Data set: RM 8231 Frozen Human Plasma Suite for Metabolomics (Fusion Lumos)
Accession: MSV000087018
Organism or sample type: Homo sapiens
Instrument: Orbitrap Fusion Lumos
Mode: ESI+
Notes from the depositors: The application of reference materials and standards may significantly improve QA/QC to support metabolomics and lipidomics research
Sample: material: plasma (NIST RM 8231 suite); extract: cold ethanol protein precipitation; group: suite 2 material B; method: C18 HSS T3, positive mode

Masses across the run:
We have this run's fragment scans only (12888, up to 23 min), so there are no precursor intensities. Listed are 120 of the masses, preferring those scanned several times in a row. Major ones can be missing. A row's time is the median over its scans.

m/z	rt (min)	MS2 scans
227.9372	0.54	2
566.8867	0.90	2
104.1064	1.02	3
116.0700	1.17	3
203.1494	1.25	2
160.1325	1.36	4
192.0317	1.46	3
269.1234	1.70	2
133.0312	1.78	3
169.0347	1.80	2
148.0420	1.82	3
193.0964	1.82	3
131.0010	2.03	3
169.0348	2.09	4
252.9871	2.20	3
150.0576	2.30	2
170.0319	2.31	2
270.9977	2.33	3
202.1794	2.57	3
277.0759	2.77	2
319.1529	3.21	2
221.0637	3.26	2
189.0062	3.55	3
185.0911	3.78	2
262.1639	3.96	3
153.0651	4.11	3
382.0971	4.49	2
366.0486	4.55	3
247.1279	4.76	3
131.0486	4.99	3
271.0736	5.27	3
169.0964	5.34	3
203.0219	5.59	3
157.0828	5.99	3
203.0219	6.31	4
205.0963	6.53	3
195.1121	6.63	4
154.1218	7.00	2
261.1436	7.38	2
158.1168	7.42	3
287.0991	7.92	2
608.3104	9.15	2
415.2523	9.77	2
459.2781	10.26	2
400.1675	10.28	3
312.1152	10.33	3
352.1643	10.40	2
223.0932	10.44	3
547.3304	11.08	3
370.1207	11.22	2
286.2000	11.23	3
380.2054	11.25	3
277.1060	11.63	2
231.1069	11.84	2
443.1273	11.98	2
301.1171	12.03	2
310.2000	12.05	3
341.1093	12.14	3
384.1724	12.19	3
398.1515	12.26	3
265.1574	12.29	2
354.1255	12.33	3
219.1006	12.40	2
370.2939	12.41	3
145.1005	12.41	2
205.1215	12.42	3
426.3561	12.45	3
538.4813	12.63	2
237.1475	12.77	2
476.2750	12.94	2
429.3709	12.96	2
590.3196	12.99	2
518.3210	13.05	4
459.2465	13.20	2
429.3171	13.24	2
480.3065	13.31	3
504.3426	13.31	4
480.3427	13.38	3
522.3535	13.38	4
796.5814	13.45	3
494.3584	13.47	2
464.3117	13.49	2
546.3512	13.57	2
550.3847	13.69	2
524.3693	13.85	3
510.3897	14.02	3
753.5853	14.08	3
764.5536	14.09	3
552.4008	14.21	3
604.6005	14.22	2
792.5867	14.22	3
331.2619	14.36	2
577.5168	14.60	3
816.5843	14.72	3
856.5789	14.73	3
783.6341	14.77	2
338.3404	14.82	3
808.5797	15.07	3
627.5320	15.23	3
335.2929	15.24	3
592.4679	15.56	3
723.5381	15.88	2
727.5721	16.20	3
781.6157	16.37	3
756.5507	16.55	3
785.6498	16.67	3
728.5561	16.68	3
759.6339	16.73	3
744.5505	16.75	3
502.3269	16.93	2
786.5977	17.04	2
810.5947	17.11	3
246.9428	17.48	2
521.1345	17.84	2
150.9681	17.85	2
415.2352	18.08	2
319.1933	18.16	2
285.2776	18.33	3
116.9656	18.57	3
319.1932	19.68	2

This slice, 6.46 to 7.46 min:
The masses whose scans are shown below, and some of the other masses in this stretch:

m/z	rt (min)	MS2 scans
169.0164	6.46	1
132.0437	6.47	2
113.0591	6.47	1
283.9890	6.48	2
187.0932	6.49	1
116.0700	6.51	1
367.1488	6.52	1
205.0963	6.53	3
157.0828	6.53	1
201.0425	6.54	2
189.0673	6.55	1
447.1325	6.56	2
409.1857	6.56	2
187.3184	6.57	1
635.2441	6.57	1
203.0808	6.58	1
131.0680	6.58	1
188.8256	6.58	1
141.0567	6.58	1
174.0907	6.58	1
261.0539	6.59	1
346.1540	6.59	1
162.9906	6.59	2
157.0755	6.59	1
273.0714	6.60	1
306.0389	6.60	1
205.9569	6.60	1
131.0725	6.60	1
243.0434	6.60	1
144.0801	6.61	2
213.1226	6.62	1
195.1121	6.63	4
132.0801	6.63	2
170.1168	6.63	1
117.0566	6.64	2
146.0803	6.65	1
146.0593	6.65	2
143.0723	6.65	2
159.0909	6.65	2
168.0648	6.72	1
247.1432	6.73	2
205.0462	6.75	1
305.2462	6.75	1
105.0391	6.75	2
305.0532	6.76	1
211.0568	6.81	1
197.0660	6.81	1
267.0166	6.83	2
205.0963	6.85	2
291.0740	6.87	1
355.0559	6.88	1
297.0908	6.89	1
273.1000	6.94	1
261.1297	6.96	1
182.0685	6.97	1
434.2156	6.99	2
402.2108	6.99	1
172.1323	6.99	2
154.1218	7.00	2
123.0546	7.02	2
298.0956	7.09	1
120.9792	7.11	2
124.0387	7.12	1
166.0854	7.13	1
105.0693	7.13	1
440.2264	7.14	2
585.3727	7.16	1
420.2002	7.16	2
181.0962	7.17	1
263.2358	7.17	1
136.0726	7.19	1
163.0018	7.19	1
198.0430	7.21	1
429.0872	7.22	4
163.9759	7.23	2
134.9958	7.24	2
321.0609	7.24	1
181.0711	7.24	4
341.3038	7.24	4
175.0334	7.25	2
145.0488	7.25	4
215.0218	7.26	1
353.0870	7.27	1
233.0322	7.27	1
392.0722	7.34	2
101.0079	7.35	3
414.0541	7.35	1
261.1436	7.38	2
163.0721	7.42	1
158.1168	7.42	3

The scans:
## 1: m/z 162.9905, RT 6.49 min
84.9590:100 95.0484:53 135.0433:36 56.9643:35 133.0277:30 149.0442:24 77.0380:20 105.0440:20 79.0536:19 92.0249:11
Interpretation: Probably not a sample metabolite as such: calcium adduct ion, CaC3H7O5+. Confidence 0.51.

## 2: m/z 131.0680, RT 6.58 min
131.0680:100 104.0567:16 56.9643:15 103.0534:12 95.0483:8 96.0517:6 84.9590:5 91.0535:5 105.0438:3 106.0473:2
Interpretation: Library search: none. No confident formula. Mass differences fit HCN to 104.0567.

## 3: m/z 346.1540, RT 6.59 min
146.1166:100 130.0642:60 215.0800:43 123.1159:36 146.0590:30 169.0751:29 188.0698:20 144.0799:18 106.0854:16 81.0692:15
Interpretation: Ion C21H20N3O2+, likely [M+H]+ of C21H19N3O2; structure open. Confidence 0.94.
Structure candidates for C21H19N3O2 [M+H]+, most likely first:
  O=C(O)C1Cc2c([nH]c3ccccc23)C(Cc2c[nH]c3ccccc23)N1, p=48%
  not listed, p=52%
Peak assignments:
  81.0692 = C6H9+
  130.0642 = C9H8N+
  144.0799 = C10H10N+
  146.0590 = C9H8NO+
  169.0751 = C11H9N2+ (C10H11NO2 lost)
  188.0698 = C11H10NO2+ (C10H10N2 lost)
  215.0800 = C12H11N2O2+ (C9H9N lost)

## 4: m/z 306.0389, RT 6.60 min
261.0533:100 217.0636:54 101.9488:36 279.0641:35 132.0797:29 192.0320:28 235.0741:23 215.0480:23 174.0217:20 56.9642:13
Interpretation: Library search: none. No confident formula.

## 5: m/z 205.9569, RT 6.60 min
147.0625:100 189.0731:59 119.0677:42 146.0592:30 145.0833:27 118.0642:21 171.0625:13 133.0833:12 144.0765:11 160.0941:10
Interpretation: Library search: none. No confident formula.

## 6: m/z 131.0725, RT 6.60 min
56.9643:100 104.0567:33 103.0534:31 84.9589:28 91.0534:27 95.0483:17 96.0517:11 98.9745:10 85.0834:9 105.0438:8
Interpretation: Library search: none. No confident formula. Small ions: 103.0534 C8H7+, 91.0534 C7H7+.

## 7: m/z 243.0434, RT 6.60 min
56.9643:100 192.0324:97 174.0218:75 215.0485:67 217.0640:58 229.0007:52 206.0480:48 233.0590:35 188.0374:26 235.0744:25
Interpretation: Probably not a sample metabolite as such: calcium adduct ion, CaC11H11N2O2+. Confidence 0.85.

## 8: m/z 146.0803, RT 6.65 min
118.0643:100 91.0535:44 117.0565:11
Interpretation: Best ion formula, uncertain: C6H12NO3+. Much of the strong signal is not assigned to this ion.

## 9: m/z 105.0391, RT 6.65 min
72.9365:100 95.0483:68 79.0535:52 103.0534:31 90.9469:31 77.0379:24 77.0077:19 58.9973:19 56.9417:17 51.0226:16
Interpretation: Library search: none. No confident formula. Mass differences fit C2H4 to 77.0077, C2H6O to 58.9973.

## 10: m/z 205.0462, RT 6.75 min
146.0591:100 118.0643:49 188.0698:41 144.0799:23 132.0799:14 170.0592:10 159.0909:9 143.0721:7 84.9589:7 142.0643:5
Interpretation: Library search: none. No confident formula.

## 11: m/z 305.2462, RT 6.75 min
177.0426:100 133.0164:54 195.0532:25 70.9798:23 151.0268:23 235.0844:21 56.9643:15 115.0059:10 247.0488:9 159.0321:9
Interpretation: Best ion formula, uncertain: C20H33O2+. Much of the strong signal is not assigned to this ion.

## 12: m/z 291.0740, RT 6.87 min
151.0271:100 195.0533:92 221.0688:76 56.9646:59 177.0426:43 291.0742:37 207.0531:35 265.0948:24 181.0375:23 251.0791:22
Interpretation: Probably not a sample metabolite as such: calcium adduct ion, CaC10H19O7+. Confidence 0.53.

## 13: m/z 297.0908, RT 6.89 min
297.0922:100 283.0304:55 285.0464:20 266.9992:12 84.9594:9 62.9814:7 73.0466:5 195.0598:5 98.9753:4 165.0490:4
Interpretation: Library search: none. No confident formula.

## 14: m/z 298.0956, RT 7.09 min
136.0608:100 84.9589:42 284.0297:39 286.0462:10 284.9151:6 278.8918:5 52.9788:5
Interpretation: Ion C11H16N5O3S+, likely [M+H]+ of C11H15N5O3S; structure open. Confidence 0.78.
Structure candidates for C11H15N5O3S [M+H]+, most likely first:
  5'-methylthioadenosine, CSCC1OC(n2cnc3c(N)ncnc32)C(O)C1O, p=30%
  not listed, p=70%
Peak assignments:
  136.0608 = C5H6N5+ (C6H10O3S lost)

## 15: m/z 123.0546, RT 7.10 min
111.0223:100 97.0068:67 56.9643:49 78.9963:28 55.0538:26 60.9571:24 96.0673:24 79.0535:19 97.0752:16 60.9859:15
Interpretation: Best ion formula, uncertain: C6H7N2O+. A better scan would help confirm this. Much of the strong signal is not assigned to this ion.

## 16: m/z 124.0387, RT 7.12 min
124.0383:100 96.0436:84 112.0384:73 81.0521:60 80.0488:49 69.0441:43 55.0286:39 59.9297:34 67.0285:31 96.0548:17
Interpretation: Ion C6H6NO2+, likely [M+H]+ of C6H5NO2; structure open.

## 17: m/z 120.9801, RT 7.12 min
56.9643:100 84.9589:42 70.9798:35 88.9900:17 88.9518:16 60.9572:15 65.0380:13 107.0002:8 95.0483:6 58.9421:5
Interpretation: Reads as inorganic or metal-containing ion. Confidence 0.80.

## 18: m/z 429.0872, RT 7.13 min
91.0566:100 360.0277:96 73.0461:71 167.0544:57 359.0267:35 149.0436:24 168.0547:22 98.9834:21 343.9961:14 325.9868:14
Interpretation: Reads as siloxane background ion. A better scan would help confirm this. Confidence 0.93.

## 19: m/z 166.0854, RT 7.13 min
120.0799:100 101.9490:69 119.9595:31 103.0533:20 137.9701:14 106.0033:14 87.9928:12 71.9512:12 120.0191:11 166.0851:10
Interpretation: [M+H]+ of C9H11NO2, probably Phenylalanine, NC(Cc1ccccc1)C(=O)O. Confidence 0.74.
Structure candidates for C9H11NO2 [M+H]+, most likely first:
  Phenylalanine, NC(Cc1ccccc1)C(=O)O, p=74%
  not listed, p=26%
Peak assignments:
  103.0533 = C8H7+ (CH5NO2 lost)
  120.0191 = C7H4O2+•
  120.0799 = C8H10N+ phenylalanine immonium
  166.0851 = C9H12NO2+ (precursor)

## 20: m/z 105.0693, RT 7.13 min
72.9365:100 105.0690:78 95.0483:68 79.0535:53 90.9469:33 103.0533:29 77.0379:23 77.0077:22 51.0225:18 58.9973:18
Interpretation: Best ion formula, uncertain: C8H9+. Much of the strong signal is not assigned to this ion.

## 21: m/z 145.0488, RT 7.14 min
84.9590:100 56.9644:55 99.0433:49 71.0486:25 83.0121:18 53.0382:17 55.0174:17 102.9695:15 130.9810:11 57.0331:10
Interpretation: Composition C6H9O4+; not identified further. Much of the strong signal is not assigned to this ion.

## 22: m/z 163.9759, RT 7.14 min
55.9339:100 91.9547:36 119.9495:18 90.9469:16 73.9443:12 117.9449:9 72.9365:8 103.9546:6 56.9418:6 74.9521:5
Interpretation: Reads as inorganic or metal-containing ion. Confidence 0.80.

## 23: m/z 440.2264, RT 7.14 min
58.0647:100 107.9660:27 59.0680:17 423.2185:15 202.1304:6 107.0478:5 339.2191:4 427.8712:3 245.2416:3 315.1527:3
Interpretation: [M+H]+ of C22H33NO8; a weak lead is CN(C)CC(c1ccc(OC2OC(C(=O)O)C(O)C(O)C2O)cc1)C1(O)CCCCC1 or something close to it. Confidence 0.60.
Peak assignments:
  58.0647 = C3H8N+
  107.0478 = C7H7O+

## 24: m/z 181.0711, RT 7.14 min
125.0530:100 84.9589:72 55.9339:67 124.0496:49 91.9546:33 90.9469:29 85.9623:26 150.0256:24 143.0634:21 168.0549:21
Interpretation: Best ion formula, uncertain: C7H9N4O2+. A better scan would help confirm this. Much of the strong signal is not assigned to this ion.

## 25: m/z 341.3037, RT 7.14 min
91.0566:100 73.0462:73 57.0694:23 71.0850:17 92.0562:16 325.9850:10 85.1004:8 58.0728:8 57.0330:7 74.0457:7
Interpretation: Composition C21H41O3+; not identified further. A better scan would help confirm this. Much of the strong signal is not assigned to this ion.

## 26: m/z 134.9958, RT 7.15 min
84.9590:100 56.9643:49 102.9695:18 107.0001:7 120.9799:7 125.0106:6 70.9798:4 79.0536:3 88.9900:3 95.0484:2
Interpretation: Probably not a sample metabolite as such: calcium adduct ion, CaC2H7O4+. Confidence 0.78.

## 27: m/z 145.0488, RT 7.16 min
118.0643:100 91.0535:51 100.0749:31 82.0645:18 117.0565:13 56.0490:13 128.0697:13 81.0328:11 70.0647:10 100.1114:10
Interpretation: Best ion formula, uncertain: C6H9O4+. Much of the strong signal is not assigned to this ion.

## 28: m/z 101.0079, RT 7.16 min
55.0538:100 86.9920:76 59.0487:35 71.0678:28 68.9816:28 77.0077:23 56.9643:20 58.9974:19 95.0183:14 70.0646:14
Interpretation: Probably not a sample metabolite as such: magnesium adduct ion, MgC2H5O3+. A better scan would help confirm this. Confidence 0.95.

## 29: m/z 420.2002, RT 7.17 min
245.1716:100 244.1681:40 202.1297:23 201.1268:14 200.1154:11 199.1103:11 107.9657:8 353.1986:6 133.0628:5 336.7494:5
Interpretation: Composition C22H30NO7+; not identified further. A better scan would help confirm this. Much of the strong signal is not assigned to this ion.

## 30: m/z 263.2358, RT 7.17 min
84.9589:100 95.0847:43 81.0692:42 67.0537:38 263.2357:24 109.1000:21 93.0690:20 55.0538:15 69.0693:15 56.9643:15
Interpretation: Composition C18H31O+; not identified further. Confidence 1.00.
Peak assignments:
  55.0538 = C4H7+
  67.0537 = C5H7+ (C13H24O lost)
  69.0693 = C5H9+ (C13H22O lost)
  81.0692 = C6H9+ (C12H22O lost)
  93.0690 = C7H9+ (C11H22O lost)
  95.0847 = C7H11+ (C11H20O lost)
  109.1000 = C8H13+ (C10H18O lost)
  263.2357 = C18H31O+ (precursor)

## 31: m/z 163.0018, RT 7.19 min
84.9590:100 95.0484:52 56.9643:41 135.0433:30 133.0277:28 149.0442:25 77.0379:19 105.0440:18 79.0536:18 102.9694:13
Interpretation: Probably not a sample metabolite as such: calcium adduct ion, CaC2H7N2O4+. Confidence 0.62.

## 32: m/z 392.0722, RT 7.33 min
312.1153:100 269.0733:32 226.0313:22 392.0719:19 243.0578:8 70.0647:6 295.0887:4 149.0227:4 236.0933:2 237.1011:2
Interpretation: Ion C17H18N3O4S2+, likely [M+H]+ of C17H17N3O4S2; structure open.

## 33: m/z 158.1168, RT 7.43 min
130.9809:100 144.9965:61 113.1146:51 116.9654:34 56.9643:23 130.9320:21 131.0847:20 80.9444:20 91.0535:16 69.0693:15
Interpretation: Best ion formula, uncertain: C8H16NO2+. Much of the strong signal is not assigned to this ion.

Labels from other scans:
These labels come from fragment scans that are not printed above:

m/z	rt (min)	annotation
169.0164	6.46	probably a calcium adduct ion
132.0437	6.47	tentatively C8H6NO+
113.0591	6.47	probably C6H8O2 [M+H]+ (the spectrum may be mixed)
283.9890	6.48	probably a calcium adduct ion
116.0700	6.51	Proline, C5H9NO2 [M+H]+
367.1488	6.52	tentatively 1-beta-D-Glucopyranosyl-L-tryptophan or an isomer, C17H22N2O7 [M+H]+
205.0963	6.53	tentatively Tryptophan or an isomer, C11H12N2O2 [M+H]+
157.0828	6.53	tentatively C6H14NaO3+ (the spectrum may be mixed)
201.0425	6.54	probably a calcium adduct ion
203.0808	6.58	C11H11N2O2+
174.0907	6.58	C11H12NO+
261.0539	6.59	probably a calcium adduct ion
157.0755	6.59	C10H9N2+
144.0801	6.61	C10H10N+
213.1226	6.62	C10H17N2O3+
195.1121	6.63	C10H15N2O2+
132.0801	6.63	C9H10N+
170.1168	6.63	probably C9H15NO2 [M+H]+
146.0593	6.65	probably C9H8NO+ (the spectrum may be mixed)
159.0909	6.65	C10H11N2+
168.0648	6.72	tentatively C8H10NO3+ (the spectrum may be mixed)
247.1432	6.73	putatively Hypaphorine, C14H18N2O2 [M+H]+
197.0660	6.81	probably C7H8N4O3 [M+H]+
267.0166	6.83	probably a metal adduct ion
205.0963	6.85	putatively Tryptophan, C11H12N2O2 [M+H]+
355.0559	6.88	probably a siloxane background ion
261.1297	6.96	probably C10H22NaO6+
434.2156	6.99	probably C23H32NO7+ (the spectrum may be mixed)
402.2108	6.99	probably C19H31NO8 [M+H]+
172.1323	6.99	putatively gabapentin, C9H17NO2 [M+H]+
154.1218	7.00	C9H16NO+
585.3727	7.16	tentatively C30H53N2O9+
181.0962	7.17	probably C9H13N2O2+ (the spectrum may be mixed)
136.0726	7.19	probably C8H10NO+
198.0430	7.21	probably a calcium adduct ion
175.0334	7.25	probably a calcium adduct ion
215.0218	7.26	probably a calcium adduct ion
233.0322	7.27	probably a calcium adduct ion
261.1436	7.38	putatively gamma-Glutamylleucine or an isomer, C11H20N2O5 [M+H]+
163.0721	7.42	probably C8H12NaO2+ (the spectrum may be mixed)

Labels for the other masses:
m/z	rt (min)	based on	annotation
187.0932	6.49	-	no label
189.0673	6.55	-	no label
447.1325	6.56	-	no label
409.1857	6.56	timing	probably [2M+H]+ of the molecule that gives 205.0963 (tentatively Tryptophan or an isomer)
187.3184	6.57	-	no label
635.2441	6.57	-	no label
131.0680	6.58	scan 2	no label
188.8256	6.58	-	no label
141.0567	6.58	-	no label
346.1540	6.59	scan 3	probably C21H19N3O2 [M+H]+
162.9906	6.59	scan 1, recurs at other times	probably a calcium adduct ion (perhaps background, or a peak's tail)
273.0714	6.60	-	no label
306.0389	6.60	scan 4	no label
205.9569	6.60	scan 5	no label
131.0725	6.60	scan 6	no label
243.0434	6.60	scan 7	probably a calcium adduct ion
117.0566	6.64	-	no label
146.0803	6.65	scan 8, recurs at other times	tentatively C6H12NO3+ (the spectrum may be mixed) (perhaps background, or a peak's tail)
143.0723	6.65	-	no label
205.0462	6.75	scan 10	no label
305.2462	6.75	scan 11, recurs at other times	tentatively C20H33O2+ (the spectrum may be mixed) (perhaps background, or a peak's tail)
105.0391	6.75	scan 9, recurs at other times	no label (perhaps background, or a peak's tail)
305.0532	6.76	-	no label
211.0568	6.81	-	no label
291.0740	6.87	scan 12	probably a calcium adduct ion
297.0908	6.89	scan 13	no label
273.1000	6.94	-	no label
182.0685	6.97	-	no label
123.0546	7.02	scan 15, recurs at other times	tentatively C6H7N2O+ (the spectrum may be mixed) (perhaps background, or a peak's tail)
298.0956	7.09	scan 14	probably C11H15N5O3S [M+H]+
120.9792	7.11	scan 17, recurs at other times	probably an inorganic or metal-containing ion (perhaps background, or a peak's tail)
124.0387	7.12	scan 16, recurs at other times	probably C6H5NO2 [M+H]+ (perhaps background, or a peak's tail)
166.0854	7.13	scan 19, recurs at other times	likely Phenylalanine, C9H11NO2 [M+H]+ (perhaps background, or a peak's tail)
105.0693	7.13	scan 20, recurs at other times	tentatively C8H9+ (the spectrum may be mixed) (perhaps background, or a peak's tail)
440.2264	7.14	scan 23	tentatively CN(C)CC(c1ccc(OC2OC(C(=O)O)C(O)C(O)C2O)cc1)C1(O)CCCCC1 or an isomer, C22H33NO8 [M+H]+
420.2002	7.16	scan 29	probably C22H30NO7+ (the spectrum may be mixed)
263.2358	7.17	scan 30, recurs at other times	C18H31O+ (perhaps background, or a peak's tail)
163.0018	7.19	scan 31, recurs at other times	probably a calcium adduct ion (perhaps background, or a peak's tail)
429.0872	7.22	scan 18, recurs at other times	probably a siloxane background ion (perhaps background, or a peak's tail)
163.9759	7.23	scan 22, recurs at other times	probably an inorganic or metal-containing ion (perhaps background, or a peak's tail)
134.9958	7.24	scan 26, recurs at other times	probably a calcium adduct ion (perhaps background, or a peak's tail)
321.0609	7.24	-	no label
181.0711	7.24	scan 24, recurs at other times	tentatively C7H9N4O2+ (the spectrum may be mixed) (perhaps background, or a peak's tail)
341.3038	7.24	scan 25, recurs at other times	probably C21H41O3+ (the spectrum may be mixed) (perhaps background, or a peak's tail)
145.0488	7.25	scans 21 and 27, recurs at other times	probably C6H9O4+ (the spectrum may be mixed) (perhaps background, or a peak's tail)
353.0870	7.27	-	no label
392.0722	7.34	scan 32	probably C17H17N3O4S2 [M+H]+
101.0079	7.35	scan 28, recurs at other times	probably a magnesium adduct ion (perhaps background, or a peak's tail)
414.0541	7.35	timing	probably [M+Na]+ of the molecule that gives 392.0722 (C17H17N3O4S2)
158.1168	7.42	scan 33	tentatively C8H16NO2+ (the spectrum may be mixed)

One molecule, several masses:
- At 6.53 min, 2 masses probably come from one molecule, tentatively Tryptophan or an isomer (C11H12N2O2): 205.0963 [M+H]+ and 409.1857 [2M+H]+.
- At 7.34 min, 2 masses probably come from one molecule, C17H17N3O4S2: 392.0722 [M+H]+ and 414.0541 [M+Na]+.